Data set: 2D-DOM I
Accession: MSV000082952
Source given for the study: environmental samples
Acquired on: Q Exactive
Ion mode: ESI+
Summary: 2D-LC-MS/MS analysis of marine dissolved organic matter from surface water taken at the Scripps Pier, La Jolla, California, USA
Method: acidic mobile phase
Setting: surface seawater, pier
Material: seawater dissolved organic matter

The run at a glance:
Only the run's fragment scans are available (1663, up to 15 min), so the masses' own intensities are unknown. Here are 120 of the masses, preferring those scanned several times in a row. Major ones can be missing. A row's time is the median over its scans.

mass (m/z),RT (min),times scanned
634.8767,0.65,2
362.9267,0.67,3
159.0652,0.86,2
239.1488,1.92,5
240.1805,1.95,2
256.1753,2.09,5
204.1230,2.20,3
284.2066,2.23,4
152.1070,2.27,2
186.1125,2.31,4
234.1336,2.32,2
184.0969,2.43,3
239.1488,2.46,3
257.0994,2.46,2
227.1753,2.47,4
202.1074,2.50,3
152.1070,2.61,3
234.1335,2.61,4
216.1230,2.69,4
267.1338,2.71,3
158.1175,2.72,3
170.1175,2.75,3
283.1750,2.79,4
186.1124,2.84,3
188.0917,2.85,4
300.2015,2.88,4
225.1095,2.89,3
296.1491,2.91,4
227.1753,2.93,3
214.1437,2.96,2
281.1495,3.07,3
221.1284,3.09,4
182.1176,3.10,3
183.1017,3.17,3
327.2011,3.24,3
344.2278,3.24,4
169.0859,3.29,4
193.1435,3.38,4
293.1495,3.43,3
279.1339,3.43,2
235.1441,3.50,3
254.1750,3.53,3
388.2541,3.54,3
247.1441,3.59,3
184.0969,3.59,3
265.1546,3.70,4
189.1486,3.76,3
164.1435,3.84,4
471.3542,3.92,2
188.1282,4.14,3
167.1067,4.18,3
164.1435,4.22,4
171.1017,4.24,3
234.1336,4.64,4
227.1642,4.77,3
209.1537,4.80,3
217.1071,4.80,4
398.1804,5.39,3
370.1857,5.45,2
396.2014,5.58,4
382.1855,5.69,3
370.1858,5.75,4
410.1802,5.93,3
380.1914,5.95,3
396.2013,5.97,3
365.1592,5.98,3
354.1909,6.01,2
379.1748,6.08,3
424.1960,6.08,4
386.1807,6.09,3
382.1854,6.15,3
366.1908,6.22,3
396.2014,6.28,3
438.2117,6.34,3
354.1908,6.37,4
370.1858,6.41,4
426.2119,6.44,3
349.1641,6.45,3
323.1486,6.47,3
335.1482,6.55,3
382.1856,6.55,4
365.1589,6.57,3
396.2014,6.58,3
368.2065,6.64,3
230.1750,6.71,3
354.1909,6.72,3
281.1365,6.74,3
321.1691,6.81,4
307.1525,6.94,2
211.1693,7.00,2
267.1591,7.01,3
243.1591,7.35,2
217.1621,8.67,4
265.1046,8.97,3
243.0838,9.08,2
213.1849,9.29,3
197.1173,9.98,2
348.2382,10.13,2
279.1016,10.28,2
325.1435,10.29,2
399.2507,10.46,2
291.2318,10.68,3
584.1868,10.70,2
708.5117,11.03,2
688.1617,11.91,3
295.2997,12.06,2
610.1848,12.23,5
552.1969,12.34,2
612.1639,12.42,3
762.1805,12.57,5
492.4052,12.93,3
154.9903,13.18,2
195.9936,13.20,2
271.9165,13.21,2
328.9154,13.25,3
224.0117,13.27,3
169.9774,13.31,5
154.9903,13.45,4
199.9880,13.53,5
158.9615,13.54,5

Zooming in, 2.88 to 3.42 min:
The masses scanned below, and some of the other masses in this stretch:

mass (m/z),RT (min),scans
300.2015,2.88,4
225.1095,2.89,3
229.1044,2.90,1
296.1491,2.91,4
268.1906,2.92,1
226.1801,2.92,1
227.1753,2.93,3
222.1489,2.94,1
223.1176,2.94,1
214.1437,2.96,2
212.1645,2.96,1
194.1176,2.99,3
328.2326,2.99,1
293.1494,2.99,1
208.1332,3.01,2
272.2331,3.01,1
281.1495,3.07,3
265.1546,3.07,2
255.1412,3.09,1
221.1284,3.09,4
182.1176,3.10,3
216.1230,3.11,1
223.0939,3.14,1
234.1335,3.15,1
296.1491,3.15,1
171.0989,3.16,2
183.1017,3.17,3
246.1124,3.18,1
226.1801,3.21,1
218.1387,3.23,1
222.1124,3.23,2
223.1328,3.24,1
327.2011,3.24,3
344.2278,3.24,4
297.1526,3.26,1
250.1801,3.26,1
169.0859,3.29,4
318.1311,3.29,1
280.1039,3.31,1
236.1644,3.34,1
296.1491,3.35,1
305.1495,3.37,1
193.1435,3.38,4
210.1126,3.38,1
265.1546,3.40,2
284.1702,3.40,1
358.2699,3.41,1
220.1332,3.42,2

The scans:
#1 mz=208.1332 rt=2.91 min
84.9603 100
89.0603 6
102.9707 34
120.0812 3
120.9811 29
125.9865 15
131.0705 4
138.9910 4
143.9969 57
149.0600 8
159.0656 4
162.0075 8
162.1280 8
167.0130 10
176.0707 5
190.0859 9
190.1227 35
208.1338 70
Best ion formula, uncertain: C12H18NO2+. The call may need more than this one scan. Some main peaks are unassigned, so the spectrum may be mixed.

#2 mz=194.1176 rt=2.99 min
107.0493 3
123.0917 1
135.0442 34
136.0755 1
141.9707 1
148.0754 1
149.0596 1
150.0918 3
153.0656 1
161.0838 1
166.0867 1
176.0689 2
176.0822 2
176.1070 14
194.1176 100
Ion formula C11H16NO2+; adduct and structure open. Estimated probability 1.00.
Peak formulas, by exact mass: 194.1176 = C11H16NO2+ precursor; 176.1070 = C11H14NO+; 150.0918 = C9H12NO+; 135.0442 = C8H7O2+; 107.0493 = C7H7O+

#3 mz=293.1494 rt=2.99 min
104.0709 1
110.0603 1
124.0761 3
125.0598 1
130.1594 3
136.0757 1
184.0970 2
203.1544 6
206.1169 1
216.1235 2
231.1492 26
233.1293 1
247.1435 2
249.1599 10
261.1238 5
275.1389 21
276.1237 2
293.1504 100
Ion C15H21N2O4+, likely [M+H]+ of C15H20N2O4; structure open. Estimated probability 0.82.
Peak formulas, by exact mass: 293.1504 = C15H21N2O4+ precursor; 276.1237 = C15H18NO4+; 275.1389 = C15H19N2O3+; 261.1238 = C14H17N2O3+; 249.1599 = C14H21N2O2+; 233.1293 = C13H17N2O2+; 231.1492 = C14H19N2O+; 216.1235 = C10H18NO4+; 203.1544 = C13H19N2+; 184.0970 = C9H14NO3+; 136.0757 = C8H10NO+; 125.0598 = C7H9O2+; 124.0761 = C7H10NO+; 110.0603 = C6H8NO+; 104.0709 = C4H10NO2+

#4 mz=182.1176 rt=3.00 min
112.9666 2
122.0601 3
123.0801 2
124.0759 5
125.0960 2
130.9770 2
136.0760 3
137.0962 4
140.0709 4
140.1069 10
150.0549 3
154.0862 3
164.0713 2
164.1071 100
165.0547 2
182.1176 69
Ion C10H16NO2+, likely [M+H]+ of C10H15NO2; structure open. Estimated probability 0.94.
Peak formulas, by exact mass: 182.1176 = C10H16NO2+ precursor; 164.1071 = C10H14NO+; 140.1069 = C8H14NO+; 137.0962 = C9H13O+; 124.0759 = C7H10NO+

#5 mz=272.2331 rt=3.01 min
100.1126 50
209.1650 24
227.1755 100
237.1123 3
Losses from the precursor: C2H7N to 227.1755. Candidate ion formulas, none certain: C14H30N3O2+, score 0.78. The first would be C14H29N3O2 as [M+H]+. Assuming C14H30N3O2+: fragments: 227.1755 C12H23N2O2+, 209.1650 C12H21N2O+, 100.1126 C6H14N+.

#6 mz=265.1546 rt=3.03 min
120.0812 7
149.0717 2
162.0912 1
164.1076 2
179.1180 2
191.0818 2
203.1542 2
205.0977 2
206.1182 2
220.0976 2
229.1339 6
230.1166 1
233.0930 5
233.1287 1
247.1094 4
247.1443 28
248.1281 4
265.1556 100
Ion formula C14H21N2O3+; adduct and structure open. Estimated probability 0.98.
Peak formulas, by exact mass: 265.1556 = C14H21N2O3+ precursor; 248.1281 = C14H18NO3+; 247.1443 = C14H19N2O2+; 233.1287 = C13H17N2O2+; 229.1339 = C14H17N2O+; 220.0976 = C12H14NO3+; 206.1182 = C12H16NO2+; 205.0977 = C11H13N2O2+; 203.1542 = C13H19N2+; 191.0818 = C10H11N2O2+; 179.1180 = C10H15N2O+; 164.1076 = C10H14NO+; 162.0912 = C10H12NO+; 149.0717 = C8H9N2O+; 120.0812 = C8H10N+

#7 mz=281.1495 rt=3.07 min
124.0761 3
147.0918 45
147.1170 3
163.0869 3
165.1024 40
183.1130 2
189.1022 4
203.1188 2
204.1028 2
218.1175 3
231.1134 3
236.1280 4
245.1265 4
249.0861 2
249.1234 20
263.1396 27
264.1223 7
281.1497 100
Best ion formula, uncertain: C14H21N2O4+. Estimated probability 0.88.
Peak formulas, by exact mass: 281.1497 = C14H21N2O4+ precursor; 263.1396 = C14H19N2O3+; 249.1234 = C13H17N2O3+; 236.1280 = C13H18NO3+; 231.1134 = C13H15N2O2+; 218.1175 = C13H16NO2+; 204.1028 = C12H14NO2+; 203.1188 = C12H15N2O+; 189.1022 = C11H13N2O+; 183.1130 = C9H15N2O2+; 165.1024 = C9H13N2O+; 163.0869 = C9H11N2O+; 147.1170 = C11H15+; 147.0918 = C9H11N2+; 124.0761 = C7H10NO+

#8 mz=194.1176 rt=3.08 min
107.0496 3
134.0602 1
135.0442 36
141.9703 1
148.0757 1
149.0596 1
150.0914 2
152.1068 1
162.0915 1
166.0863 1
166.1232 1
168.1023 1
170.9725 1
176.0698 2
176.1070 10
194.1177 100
Ion C11H16NO2+, likely [M+H]+ of C11H15NO2; structure open. Estimated probability 0.85.
Ranked candidates for C11H15NO2 [M+H]+: 2-phenyl-2-(propylamino)acetic acid, CCCNC(C(=O)O)c1ccccc1 0.14; 2-phenyl-2-(trimethylazaniumyl)acetate, C[N+](C)(C)C(C(=O)[O-])c1ccccc1 0.07; none of these 0.79
Peak formulas, by exact mass: 194.1177 = C11H16NO2+ precursor; 176.1070 = C11H14NO+; 150.0914 = C9H12NO+; 148.0757 = C9H10NO+; 135.0442 = C8H7O2+; 107.0496 = C7H7O+

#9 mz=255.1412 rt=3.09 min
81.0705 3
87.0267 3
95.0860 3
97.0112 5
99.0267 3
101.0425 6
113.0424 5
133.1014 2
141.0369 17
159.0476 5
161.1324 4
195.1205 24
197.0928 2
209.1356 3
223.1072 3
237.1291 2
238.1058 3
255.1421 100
Ion formula C14H23O2S+; adduct and structure open. Estimated probability 0.99.
Peak formulas, by exact mass: 255.1421 = C14H23O2S+ precursor; 209.1356 = C13H21S+; 195.1205 = C12H19S+; 161.1324 = C12H17+; 159.0476 = C7H11O2S+; 141.0369 = C7H9OS+; 133.1014 = C10H13+; 113.0424 = C6H9S+; 101.0425 = C5H9S+; 99.0267 = C5H7S+; 97.0112 = C5H5S+; 95.0860 = C7H11+; 87.0267 = C4H7S+; 81.0705 = C6H9+

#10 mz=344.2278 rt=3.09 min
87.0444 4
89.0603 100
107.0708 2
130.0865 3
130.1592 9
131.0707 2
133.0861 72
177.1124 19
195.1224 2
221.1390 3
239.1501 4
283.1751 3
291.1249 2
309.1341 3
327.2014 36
Best structure, with high confidence: heptaethylene glycol, OCCOCCOCCOCCOCCOCCOCCO (C14H30O8, [M+NH4]+). Estimated probability 0.95. Class: Organooxygen compounds.
Ranked candidates for C14H30O8 [M+NH4]+: heptaethylene glycol, OCCOCCOCCOCCOCCOCCOCCO 0.95; none of these 0.05
Peak formulas, by exact mass: 327.2014 = C14H31O8+; 239.1501 = C10H23O6+ (piece *OCCOCCOCCOCCOCCO); 177.1124 = C8H17O4+ (piece *CCOCCOCCOCCO); 133.0861 = C6H13O3+ (piece *CCOCCOCCO); 89.0603 = C4H9O2+ (piece *CCOCCO); 87.0444 = C4H7O2+

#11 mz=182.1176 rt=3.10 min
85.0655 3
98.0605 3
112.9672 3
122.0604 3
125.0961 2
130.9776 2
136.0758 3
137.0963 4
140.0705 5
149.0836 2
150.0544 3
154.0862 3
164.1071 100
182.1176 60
Ion C10H16NO2+, likely [M+H]+ of C10H15NO2; structure open. Estimated probability 0.95.
Peak formulas, by exact mass: 182.1176 = C10H16NO2+ precursor; 164.1071 = C10H14NO+; 140.0705 = C7H10NO2+; 137.0963 = C9H13O+

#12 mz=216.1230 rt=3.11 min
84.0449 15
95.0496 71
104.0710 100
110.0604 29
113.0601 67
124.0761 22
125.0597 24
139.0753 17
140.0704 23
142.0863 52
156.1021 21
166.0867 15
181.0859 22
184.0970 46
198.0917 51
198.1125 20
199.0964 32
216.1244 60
Ion formula C10H18NO4+; adduct and structure open. Estimated probability 1.00.
Peak formulas, by exact mass: 216.1244 = C10H18NO4+ precursor; 199.0964 = C10H15O4+; 198.1125 = C10H16NO3+; 184.0970 = C9H14NO3+; 181.0859 = C10H13O3+; 166.0867 = C9H12NO2+; 156.1021 = C8H14NO2+; 142.0863 = C7H12NO2+; 140.0704 = C7H10NO2+; 139.0753 = C8H11O2+; 125.0597 = C7H9O2+; 124.0761 = C7H10NO+; 113.0601 = C6H9O2+; 110.0604 = C6H8NO+; 104.0710 = C4H10NO2+; 95.0496 = C6H7O+; 84.0449 = C4H6NO+

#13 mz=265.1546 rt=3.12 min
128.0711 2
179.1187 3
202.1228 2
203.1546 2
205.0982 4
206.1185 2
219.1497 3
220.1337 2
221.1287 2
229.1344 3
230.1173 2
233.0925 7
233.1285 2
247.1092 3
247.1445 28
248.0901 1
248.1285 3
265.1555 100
Ion formula C14H21N2O3+; adduct and structure open. Estimated probability 0.98.
Peak formulas, by exact mass: 265.1555 = C14H21N2O3+ precursor; 248.1285 = C14H18NO3+; 247.1445 = C14H19N2O2+; 233.1285 = C13H17N2O2+; 230.1173 = C14H16NO2+; 229.1344 = C14H17N2O+; 221.1287 = C12H17N2O2+; 220.1337 = C13H18NO2+; 219.1497 = C13H19N2O+; 206.1185 = C12H16NO2+; 205.0982 = C11H13N2O2+; 203.1546 = C13H19N2+; 202.1228 = C13H16NO+; 179.1187 = C10H15N2O+; 128.0711 = C6H10NO2+

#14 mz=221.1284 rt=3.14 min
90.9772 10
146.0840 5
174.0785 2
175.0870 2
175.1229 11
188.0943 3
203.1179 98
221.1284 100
Ion C12H17N2O2+, likely [M+H]+ of C12H16N2O2; structure open. Estimated probability 0.79.
Peak formulas, by exact mass: 221.1284 = C12H17N2O2+ precursor; 203.1179 = C12H15N2O+; 175.1229 = C11H15N2+

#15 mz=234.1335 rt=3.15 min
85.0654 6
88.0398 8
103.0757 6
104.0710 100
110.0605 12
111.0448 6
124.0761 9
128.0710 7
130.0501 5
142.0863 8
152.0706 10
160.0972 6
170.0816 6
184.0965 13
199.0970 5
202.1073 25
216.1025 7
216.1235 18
[M+H]+ of C10H19NO5; a weak lead is Methyl pantothenate, COC(=O)CCNC(=O)C(O)C(C)(C)CO or something close to it. Estimated probability 0.51. Class: Carboxylic acids and derivatives.
Ranked candidates for C10H19NO5 [M+H]+: Methyl pantothenate, COC(=O)CCNC(=O)C(O)C(C)(C)CO 0.43; none of these 0.57
Peak formulas, by exact mass: 216.1235 = C10H18NO4+; 202.1073 = C9H16NO4+; 199.0970 = C10H15O4+; 184.0965 = C9H14NO3+; 170.0816 = C8H12NO3+; 160.0972 = C7H14NO3+; 152.0706 = C8H10NO2+; 142.0863 = C7H12NO2+; 130.0501 = C5H8NO3+; 128.0710 = C6H10NO2+; 124.0761 = C7H10NO+; 111.0448 = C6H7O2+; 110.0605 = C6H8NO+; 104.0710 = C4H10NO2+; 103.0757 = C5H11O2+; 88.0398 = C3H6NO2+; 85.0654 = C5H9O+

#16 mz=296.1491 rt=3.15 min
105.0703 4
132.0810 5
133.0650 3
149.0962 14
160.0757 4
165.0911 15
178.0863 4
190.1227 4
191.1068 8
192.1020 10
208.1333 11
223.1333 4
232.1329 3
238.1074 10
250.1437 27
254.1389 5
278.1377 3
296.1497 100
Ion C15H22NO5+, likely [M+H]+ of C15H21NO5; structure open. Estimated probability 0.89.
Peak formulas, by exact mass: 296.1497 = C15H22NO5+ precursor; 254.1389 = C13H20NO4+; 250.1437 = C14H20NO3+; 238.1074 = C12H16NO4+; 232.1329 = C14H18NO2+; 223.1333 = C13H19O3+; 208.1333 = C12H18NO2+; 192.1020 = C11H14NO2+; 191.1068 = C12H15O2+; 190.1227 = C12H16NO+; 178.0863 = C10H12NO2+; 165.0911 = C10H13O2+; 160.0757 = C10H10NO+; 149.0962 = C10H13O+; 133.0650 = C9H9O+; 132.0810 = C9H10N+; 105.0703 = C8H9+

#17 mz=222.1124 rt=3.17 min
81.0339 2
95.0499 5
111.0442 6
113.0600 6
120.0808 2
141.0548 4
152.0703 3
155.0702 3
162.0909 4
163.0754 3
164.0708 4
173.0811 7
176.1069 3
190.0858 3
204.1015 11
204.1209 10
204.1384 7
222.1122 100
Ion formula C12H16NO3+; adduct and structure open. Estimated probability 0.99.
Peak formulas, by exact mass: 222.1122 = C12H16NO3+ precursor; 204.1015 = C12H14NO2+; 190.0858 = C11H12NO2+; 176.1069 = C11H14NO+; 164.0708 = C9H10NO2+; 163.0754 = C10H11O2+; 162.0909 = C10H12NO+; 155.0702 = C8H11O3+; 152.0703 = C8H10NO2+; 141.0548 = C7H9O3+; 120.0808 = C8H10N+; 113.0600 = C6H9O2+; 111.0442 = C6H7O2+; 95.0499 = C6H7O+; 81.0339 = C5H5O+

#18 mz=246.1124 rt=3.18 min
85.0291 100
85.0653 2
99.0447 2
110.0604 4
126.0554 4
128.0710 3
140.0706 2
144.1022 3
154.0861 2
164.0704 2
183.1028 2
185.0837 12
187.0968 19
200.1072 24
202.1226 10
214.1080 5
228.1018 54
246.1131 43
Ion formula C14H16NO3+; adduct and structure open. Estimated probability 1.00.
Peak formulas, by exact mass: 246.1131 = C14H16NO3+ precursor; 228.1018 = C14H14NO2+; 202.1226 = C13H16NO+; 200.1072 = C13H14NO+; 185.0837 = C12H11NO+•; 126.0554 = C6H8NO2+; 85.0291 = C4H5O2+

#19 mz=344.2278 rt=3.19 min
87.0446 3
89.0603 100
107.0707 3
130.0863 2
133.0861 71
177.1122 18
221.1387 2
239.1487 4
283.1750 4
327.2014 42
Best structure, with high confidence: heptaethylene glycol, OCCOCCOCCOCCOCCOCCOCCO (C14H30O8, [M+NH4]+). Estimated probability 0.96. Class: Organooxygen compounds.
Ranked candidates for C14H30O8 [M+NH4]+: heptaethylene glycol, OCCOCCOCCOCCOCCOCCOCCO 0.96; none of these 0.04
Peak formulas, by exact mass: 327.2014 = C14H31O8+; 177.1122 = C8H17O4+ (piece *CCOCCOCCOCCO); 133.0861 = C6H13O3+ (piece *CCOCCOCCO); 89.0603 = C4H9O2+ (piece *CCOCCO)

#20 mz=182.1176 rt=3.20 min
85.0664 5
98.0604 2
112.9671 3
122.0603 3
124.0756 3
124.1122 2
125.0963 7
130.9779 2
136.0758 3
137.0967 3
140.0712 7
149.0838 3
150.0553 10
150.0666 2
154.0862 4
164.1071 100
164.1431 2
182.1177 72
Ion C10H16NO2+, likely [M+H]+ of C10H15NO2; structure open. Estimated probability 0.93.
Peak formulas, by exact mass: 182.1177 = C10H16NO2+ precursor; 164.1071 = C10H14NO+; 140.0712 = C7H10NO2+; 125.0963 = C8H13O+

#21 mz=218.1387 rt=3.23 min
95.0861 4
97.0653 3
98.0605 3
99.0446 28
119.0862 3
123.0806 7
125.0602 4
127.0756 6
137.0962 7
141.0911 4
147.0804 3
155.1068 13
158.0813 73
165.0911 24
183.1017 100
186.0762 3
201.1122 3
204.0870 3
Ion formula C10H20NO4+; adduct and structure open. Estimated probability 1.00.
Peak formulas, by exact mass: 183.1017 = C10H15O3+; 165.0911 = C10H13O2+; 158.0813 = C7H12NO3+; 155.1068 = C9H15O2+; 141.0911 = C8H13O2+; 137.0962 = C9H13O+; 127.0756 = C7H11O2+; 125.0602 = C7H9O2+; 123.0806 = C8H11O+; 99.0446 = C5H7O2+

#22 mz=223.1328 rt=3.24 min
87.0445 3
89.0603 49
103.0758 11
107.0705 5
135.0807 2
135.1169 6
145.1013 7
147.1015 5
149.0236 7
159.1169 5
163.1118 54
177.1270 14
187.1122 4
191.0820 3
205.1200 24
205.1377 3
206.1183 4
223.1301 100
Losses from the precursor: CH2O2 to 177.1270, C2H4O2 to 163.1118. Small ions: 163.1118 C11H15O+, 159.1169 C12H15+, 145.1013 C11H13+, 135.1169 C10H15+, 103.0758 C5H11O2+, 89.0603 C4H9O2+. Commonly read as 89.0603 (polyethylene glycol unit), though other structures fit.

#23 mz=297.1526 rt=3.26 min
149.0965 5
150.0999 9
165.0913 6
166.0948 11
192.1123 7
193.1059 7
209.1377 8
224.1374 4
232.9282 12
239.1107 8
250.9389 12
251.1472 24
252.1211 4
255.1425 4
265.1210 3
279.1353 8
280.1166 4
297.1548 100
Best ion formula, uncertain: C15H22NO5+. The selected precursor is its M+1 isotope peak.

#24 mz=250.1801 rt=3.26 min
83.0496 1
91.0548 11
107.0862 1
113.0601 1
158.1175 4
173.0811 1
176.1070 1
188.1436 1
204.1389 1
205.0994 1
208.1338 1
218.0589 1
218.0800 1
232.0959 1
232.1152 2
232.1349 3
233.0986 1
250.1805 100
Ion C15H24NO2+, likely [M+H]+ of C15H23NO2; structure open. Estimated probability 0.84.
Peak formulas, by exact mass: 250.1805 = C15H24NO2+ precursor; 208.1338 = C12H18NO2+; 204.1389 = C13H18NO+; 188.1436 = C13H18N+; 176.1070 = C11H14NO+; 158.1175 = C8H16NO2+; 113.0601 = C6H9O2+; 107.0862 = C8H11+; 91.0548 = C7H7+; 83.0496 = C5H7O+

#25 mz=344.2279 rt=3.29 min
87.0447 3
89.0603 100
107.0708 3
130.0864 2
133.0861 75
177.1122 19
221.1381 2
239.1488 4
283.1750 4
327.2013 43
Best structure, with high confidence: heptaethylene glycol, OCCOCCOCCOCCOCCOCCOCCO (C14H30O8, [M+NH4]+). Estimated probability 0.96. Class: Organooxygen compounds.
Ranked candidates for C14H30O8 [M+NH4]+: heptaethylene glycol, OCCOCCOCCOCCOCCOCCOCCO 0.96; none of these 0.04
Peak formulas, by exact mass: 327.2013 = C14H31O8+; 239.1488 = C10H23O6+ (piece *OCCOCCOCCOCCOCCO); 177.1122 = C8H17O4+ (piece *CCOCCOCCOCCO); 133.0861 = C6H13O3+ (piece *CCOCCOCCO); 89.0603 = C4H9O2+ (piece *CCOCCO)

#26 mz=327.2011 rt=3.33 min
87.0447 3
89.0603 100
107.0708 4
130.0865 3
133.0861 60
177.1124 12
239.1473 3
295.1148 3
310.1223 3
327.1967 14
This mass peaks at the same time as that of scan 10, and together they fit one molecule, C14H30O8, as [M+NH4]+ there and [M+H]+ here. That would make the ion C14H31O8+.
Peak formulas, by exact mass: 177.1124 = C8H17O4+; 133.0861 = C6H13O3+; 107.0708 = C4H11O3+; 89.0603 = C4H9O2+

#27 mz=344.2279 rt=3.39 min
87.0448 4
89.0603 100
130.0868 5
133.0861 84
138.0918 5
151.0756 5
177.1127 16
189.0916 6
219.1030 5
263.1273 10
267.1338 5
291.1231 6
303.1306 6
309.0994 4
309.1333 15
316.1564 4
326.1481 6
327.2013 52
Best structure, with high confidence: heptaethylene glycol, OCCOCCOCCOCCOCCOCCOCCO (C14H30O8, [M+NH4]+). Estimated probability 0.92. Class: Organooxygen compounds.
Ranked candidates for C14H30O8 [M+NH4]+: heptaethylene glycol, OCCOCCOCCOCCOCCOCCOCCO 0.92; none of these 0.08
Peak formulas, by exact mass: 327.2013 = C14H31O8+; 189.0916 = C12H13O2+; 177.1127 = C8H17O4+ (piece *CCOCCOCCOCCO); 151.0756 = C9H11O2+; 133.0861 = C6H13O3+ (piece *CCOCCOCCO); 89.0603 = C4H9O2+ (piece *CCOCCO); 87.0448 = C4H7O2+

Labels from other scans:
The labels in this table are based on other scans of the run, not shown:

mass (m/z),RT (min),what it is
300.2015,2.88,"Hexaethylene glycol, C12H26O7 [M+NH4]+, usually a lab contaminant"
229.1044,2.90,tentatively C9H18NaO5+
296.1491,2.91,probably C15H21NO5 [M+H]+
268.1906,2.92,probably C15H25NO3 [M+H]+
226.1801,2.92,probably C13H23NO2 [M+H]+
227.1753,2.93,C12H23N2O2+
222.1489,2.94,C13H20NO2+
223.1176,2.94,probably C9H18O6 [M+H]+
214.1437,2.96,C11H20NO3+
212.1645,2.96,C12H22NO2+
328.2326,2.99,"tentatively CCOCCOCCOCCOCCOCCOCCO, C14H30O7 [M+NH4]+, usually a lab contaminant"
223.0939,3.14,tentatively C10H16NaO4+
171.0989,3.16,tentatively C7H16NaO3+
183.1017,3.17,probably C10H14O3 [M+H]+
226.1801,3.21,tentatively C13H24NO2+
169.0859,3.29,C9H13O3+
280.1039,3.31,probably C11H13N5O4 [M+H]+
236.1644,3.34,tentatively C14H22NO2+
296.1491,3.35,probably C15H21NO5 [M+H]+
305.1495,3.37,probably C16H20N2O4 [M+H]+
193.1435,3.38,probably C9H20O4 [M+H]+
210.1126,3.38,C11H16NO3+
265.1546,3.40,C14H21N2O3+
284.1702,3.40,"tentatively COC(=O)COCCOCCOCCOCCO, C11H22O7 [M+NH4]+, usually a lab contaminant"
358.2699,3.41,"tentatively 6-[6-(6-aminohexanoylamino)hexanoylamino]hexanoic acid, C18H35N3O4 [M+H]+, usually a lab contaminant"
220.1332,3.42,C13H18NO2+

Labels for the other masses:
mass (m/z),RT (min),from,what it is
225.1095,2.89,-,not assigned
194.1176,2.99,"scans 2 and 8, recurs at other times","probably C11H15NO2 [M+H]+ (perhaps background, or a peak's tail)"
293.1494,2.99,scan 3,probably C15H20N2O4 [M+H]+
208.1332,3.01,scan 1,tentatively C12H18NO2+ (the spectrum may be mixed)
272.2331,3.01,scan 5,not assigned
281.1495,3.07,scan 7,tentatively C14H21N2O4+
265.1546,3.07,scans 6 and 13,C14H21N2O3+
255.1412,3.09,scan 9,C14H23O2S+
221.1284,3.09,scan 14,probably C12H16N2O2 [M+H]+
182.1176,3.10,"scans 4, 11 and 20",probably C10H15NO2 [M+H]+
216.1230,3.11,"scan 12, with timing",probably [M+H-H2O]+ of the molecule that gives 234.1335 (tentatively Methyl pantothenate or an isomer)
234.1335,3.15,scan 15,"tentatively Methyl pantothenate or an isomer, C10H19NO5 [M+H]+"
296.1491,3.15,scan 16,probably C15H21NO5 [M+H]+
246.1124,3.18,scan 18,C14H16NO3+
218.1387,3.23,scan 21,C10H20NO4+
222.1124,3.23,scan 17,C12H16NO3+
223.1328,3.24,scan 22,not assigned
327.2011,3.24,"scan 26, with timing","probably [M+H]+ of the molecule that gives 344.2278 (heptaethylene glycol), usually a lab contaminant"
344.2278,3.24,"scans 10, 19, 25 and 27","heptaethylene glycol, C14H30O8 [M+NH4]+, usually a lab contaminant"
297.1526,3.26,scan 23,perhaps an isotope peak of C15H22NO5+
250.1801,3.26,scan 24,probably C15H23NO2 [M+H]+
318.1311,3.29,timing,probably [M+Na]+ of the molecule that gives 296.1491 (C15H21NO5)

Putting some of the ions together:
- At 3.15 min, 2 masses probably come from one molecule, tentatively Methyl pantothenate or an isomer (C10H19NO5): 234.1335 [M+H]+ and 216.1230 [M+H-H2O]+.
- At 3.24 min, 2 masses probably come from one molecule, heptaethylene glycol (C14H30O8), usually a lab contaminant: 344.2278 [M+NH4]+ and 327.2011 [M+H]+.
- At 3.35 min, 2 masses probably come from one molecule, C15H21NO5: 296.1491 [M+H]+ and 318.1311 [M+Na]+.